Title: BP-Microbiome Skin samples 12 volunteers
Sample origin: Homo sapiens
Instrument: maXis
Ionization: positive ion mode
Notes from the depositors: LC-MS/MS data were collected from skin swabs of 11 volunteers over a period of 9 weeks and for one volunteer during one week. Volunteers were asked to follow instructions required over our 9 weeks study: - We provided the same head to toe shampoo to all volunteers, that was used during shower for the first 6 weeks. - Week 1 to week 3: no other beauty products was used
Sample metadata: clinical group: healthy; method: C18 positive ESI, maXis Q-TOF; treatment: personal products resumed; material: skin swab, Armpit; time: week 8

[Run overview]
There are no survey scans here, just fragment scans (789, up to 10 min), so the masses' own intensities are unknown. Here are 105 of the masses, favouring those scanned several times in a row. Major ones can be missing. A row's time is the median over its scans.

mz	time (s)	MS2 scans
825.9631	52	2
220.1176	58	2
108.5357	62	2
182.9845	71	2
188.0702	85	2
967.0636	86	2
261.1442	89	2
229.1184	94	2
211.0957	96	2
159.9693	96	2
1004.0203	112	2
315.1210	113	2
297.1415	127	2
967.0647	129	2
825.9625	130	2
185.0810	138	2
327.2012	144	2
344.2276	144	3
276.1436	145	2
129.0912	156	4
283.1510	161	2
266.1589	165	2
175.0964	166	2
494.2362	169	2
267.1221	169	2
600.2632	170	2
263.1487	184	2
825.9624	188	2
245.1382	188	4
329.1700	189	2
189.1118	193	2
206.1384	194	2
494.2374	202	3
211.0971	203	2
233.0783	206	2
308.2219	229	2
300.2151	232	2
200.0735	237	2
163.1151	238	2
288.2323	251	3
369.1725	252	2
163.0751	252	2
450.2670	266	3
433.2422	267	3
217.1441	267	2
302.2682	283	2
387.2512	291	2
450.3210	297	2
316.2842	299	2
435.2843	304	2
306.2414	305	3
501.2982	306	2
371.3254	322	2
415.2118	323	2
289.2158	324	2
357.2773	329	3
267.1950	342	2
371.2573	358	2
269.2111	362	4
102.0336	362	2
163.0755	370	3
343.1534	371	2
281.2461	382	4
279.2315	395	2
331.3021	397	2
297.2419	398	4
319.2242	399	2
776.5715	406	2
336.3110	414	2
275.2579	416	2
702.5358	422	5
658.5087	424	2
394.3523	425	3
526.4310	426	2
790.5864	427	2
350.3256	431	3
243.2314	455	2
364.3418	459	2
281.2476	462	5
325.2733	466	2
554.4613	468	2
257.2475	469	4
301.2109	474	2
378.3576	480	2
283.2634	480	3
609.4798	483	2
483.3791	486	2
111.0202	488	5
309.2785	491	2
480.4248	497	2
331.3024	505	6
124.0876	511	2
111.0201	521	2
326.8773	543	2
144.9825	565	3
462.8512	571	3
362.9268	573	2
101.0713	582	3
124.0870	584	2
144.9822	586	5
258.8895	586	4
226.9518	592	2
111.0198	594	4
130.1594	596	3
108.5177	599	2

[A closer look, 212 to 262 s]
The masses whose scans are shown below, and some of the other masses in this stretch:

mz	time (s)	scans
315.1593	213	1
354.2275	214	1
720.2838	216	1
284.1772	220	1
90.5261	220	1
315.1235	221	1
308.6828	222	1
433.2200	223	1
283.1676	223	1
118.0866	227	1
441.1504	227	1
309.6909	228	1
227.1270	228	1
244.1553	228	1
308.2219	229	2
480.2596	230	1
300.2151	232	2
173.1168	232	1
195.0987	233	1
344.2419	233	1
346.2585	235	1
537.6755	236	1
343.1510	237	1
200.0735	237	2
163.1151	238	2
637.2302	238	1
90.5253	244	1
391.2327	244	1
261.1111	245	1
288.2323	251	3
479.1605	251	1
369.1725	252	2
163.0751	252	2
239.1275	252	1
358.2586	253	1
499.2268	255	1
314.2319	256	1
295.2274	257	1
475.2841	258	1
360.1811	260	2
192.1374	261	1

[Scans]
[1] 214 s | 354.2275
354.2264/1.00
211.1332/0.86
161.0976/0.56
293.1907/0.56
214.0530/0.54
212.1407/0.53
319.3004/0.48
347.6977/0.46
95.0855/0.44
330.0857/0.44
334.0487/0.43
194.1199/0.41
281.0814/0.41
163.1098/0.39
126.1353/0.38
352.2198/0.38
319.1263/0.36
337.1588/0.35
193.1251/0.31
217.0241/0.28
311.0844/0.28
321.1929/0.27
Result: Fragments: 211.1332 C12H19O3+, 95.0855 C7H11+. Tentative composition C19H32NO5+. Some main peaks are unassigned, so the spectrum may be mixed.

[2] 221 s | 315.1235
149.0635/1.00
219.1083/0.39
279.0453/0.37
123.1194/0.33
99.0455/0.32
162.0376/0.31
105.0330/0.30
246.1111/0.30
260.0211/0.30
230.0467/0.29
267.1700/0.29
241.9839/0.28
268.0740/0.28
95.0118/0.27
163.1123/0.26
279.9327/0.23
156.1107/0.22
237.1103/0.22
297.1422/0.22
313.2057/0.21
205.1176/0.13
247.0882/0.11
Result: Tentative composition C18H19O5+. A better scan would help confirm this. Some main peaks are unassigned, so the spectrum may be mixed.

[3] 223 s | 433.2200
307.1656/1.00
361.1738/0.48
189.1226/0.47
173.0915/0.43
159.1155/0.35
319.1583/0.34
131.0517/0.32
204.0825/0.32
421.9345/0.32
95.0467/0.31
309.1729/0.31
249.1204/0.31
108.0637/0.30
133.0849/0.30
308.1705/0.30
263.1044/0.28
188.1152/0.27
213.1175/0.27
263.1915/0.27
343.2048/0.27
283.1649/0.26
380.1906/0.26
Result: Tentative composition C24H33O7+. A better scan would help confirm this. Some main peaks are unassigned, so the spectrum may be mixed.

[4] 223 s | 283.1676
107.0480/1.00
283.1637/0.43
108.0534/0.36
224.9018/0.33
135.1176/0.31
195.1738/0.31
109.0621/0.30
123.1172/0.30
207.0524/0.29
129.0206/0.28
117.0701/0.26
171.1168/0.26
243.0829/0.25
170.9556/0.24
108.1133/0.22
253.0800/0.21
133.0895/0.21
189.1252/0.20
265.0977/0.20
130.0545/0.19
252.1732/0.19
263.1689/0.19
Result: Tentative composition C19H23O2+. A better scan would help confirm this. Some main peaks are unassigned, so the spectrum may be mixed.

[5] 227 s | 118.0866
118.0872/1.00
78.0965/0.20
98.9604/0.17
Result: Tentative composition C5H12NO2+. A better scan would help confirm this.

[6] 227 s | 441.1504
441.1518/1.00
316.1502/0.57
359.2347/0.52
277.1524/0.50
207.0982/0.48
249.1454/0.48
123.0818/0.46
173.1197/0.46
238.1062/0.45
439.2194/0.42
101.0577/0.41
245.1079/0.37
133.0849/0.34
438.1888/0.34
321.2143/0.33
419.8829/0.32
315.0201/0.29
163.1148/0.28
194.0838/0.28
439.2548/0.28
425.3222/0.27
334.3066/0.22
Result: Tentative composition C22H26NaO8+. Another ion of the same compound would help confirm this.

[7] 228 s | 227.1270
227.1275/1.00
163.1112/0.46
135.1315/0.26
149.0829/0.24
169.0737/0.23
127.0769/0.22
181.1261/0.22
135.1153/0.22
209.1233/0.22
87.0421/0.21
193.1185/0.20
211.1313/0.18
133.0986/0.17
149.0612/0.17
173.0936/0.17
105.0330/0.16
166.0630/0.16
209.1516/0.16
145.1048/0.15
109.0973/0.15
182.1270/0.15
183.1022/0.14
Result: Neutral losses: CH2O2 + H2O to 163.1112. Peaks explained: 163.1112 C11H15O+, 135.1153 C10H15+. Tentative composition C12H19O4+. Some main peaks are unassigned, so the spectrum may be mixed.

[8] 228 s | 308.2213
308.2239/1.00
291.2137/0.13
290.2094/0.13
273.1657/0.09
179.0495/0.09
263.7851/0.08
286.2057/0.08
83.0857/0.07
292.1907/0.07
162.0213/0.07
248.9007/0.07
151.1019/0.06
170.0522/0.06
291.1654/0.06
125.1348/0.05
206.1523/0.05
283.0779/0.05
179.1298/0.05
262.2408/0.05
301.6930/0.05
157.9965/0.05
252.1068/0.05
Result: Neutral losses: H2O to 290.2094. Tentative composition C18H30NO3+. A better scan would help confirm this.

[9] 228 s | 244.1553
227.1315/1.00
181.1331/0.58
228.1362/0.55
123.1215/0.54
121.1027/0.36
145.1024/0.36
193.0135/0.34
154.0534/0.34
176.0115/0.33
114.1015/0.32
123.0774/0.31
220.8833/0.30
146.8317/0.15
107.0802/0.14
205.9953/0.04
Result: Ion formula C12H22NO4+; adduct and structure open. A better scan would help confirm this. Some main peaks are unassigned, so the spectrum may be mixed.

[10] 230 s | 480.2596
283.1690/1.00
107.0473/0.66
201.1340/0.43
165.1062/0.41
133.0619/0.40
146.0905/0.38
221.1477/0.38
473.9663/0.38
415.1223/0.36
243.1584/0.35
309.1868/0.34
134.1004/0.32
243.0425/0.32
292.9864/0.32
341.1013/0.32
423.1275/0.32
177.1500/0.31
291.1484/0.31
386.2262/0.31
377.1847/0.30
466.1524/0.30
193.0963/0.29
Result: Tentative composition C25H38NO8+. The call may need more than this one scan. Some main peaks are unassigned, so the spectrum may be mixed.

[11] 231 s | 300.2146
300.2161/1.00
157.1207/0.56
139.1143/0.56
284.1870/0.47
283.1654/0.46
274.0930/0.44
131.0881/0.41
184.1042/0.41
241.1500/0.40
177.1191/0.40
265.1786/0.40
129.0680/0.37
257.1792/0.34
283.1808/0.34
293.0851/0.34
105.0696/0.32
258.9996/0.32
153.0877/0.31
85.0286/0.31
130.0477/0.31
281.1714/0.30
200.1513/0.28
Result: Neutral losses: H2O + NH3 to 265.1786. Tentative composition C16H30NO4+. A better scan would help confirm this. Some main peaks are unassigned, so the spectrum may be mixed.

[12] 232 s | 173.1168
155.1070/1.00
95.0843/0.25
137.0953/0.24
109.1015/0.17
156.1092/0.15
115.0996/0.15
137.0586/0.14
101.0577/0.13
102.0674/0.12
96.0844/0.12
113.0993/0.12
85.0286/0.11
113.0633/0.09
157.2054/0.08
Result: Assigned product ions: 155.1070 C9H15O2+, 137.0953 C9H13O+, 109.1015 C8H13+, 95.0843 C7H11+, 85.0286 C4H5O2+. C9H17O3+; most likely C9H16O3 as [M+H]+. No structure assigned.
Possible structures for C9H16O3 [M+H]+ (probability): 4-oxononanoic acid, CCCCCC(=O)CCC(=O)O (19%) | 6-(2-hydroxybutyl)oxan-2-one, CCC(O)CC1CCCC(=O)O1 (6%) | none of these (75%)

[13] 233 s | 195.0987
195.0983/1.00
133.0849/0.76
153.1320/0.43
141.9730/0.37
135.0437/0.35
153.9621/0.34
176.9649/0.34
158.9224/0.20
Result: Elutes with scan 12, and the two masses fit one molecule, C9H16O3, as [M+H]+ there and [M+Na]+ here. So this ion is probably C9H16NaO3+.

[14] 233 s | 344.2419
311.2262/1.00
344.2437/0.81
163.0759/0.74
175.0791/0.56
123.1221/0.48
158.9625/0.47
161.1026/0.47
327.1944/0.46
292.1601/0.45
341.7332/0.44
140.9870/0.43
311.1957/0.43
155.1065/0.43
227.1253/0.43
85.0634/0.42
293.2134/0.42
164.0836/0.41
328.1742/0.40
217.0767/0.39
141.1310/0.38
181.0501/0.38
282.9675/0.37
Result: Tentative composition C18H34NO5+. A better scan would help confirm this. Some main peaks are unassigned, so the spectrum may be mixed.

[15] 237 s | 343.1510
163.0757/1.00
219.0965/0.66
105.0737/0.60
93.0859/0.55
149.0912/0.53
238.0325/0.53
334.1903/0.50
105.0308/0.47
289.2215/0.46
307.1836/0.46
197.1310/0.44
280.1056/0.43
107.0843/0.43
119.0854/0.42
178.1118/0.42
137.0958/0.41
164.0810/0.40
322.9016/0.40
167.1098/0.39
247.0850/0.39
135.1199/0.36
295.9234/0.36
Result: Tentative composition C20H23O5+. A better scan would help confirm this. Some main peaks are unassigned, so the spectrum may be mixed.

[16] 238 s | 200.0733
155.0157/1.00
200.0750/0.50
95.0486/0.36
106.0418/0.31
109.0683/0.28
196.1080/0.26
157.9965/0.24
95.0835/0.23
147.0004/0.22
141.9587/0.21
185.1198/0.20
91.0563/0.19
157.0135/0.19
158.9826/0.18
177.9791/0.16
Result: Neutral losses: C2H7N to 155.0157. Assigned product ions: 155.0157 C7H7O2S+, 95.0486 C6H7O+, 91.0563 C4H11S+. Tentative composition C9H14NO2S+.

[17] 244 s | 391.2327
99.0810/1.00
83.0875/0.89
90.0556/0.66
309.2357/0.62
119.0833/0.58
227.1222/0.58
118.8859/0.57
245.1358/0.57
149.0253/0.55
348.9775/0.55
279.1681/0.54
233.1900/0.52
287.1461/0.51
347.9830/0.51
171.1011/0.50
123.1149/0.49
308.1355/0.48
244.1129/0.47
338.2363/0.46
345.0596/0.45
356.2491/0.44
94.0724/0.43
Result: Tentative composition C20H33F2O5+. A better scan would help confirm this. Some main peaks are unassigned, so the spectrum may be mixed.

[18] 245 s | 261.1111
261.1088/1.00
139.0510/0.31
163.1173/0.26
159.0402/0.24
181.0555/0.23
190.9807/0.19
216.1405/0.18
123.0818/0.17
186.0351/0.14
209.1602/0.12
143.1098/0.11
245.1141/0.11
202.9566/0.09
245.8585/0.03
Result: Tentative composition C13H18NaO4+. A better scan would help confirm this.

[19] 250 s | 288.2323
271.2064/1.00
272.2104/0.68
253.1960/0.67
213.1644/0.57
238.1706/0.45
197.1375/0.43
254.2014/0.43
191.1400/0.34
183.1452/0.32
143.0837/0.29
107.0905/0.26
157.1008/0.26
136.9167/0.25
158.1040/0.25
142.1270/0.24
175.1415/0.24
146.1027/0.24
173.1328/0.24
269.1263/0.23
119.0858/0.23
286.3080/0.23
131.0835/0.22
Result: Neutral losses: NH3 to 271.2064, H2O + NH3 to 253.1960. Assigned ions: 271.2064 C19H27O+, 253.1960 C19H25+, 213.1644 C16H21+, 173.1328 C13H17+, 157.1008 C12H13+, 119.0858 C9H11+. Tentative composition C19H30NO+. Some main peaks are unassigned, so the spectrum may be mixed.

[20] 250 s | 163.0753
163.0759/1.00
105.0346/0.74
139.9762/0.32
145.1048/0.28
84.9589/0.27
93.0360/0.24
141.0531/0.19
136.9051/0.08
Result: Tentative composition C10H11O2+.

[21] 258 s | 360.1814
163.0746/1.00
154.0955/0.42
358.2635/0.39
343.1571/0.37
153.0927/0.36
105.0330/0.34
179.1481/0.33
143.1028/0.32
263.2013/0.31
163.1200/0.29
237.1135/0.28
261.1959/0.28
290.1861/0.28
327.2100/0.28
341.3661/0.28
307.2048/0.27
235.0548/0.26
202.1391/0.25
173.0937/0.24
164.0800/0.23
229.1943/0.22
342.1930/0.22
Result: Assigned ions: 163.0746 C10H11O2+, 105.0330 C7H5O+. Tentative composition C20H26NO5+. Some main peaks are unassigned, so the spectrum may be mixed.

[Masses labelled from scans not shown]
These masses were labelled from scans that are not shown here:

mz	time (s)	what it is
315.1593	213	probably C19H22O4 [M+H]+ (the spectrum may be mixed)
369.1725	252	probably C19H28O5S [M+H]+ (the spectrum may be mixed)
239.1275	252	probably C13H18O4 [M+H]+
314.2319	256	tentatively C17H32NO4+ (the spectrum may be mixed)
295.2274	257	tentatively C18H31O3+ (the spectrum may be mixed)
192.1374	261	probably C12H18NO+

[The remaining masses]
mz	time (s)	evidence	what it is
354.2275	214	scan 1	tentatively C19H32NO5+ (the spectrum may be mixed)
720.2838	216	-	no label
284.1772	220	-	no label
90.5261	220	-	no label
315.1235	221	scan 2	tentatively C18H19O5+ (the spectrum may be mixed)
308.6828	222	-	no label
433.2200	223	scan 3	tentatively C24H33O7+ (the spectrum may be mixed)
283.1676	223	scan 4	tentatively C19H23O2+ (the spectrum may be mixed)
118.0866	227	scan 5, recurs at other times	tentatively C5H12NO2+ (perhaps background, or a peak's tail)
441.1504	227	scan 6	tentatively C22H26NaO8+
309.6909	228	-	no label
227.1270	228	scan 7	tentatively C12H19O4+ (the spectrum may be mixed)
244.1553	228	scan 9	probably C12H22NO4+ (the spectrum may be mixed)
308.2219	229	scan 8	tentatively C18H30NO3+
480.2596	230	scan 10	tentatively C25H38NO8+ (the spectrum may be mixed)
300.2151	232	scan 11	tentatively C16H30NO4+ (the spectrum may be mixed)
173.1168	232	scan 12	probably C9H16O3 [M+H]+
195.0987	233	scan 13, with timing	probably [M+Na]+ of the molecule that gives 173.1168 (C9H16O3)
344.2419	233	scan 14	tentatively C18H34NO5+ (the spectrum may be mixed)
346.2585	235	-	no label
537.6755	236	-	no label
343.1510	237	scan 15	tentatively C20H23O5+ (the spectrum may be mixed)
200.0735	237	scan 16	tentatively C9H14NO2S+
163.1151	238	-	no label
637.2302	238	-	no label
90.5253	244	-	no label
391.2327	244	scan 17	tentatively C20H33F2O5+ (the spectrum may be mixed)
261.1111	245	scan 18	tentatively C13H18NaO4+
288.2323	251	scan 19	tentatively C19H30NO+ (the spectrum may be mixed)
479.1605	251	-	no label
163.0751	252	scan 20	tentatively C10H11O2+
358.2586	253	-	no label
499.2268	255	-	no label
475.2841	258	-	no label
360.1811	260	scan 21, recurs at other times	tentatively C20H26NO5+ (the spectrum may be mixed) (perhaps background, or a peak's tail)

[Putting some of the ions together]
- At 232 s, 2 masses probably come from one molecule, C9H16O3: 173.1168 [M+H]+ and 195.0987 [M+Na]+.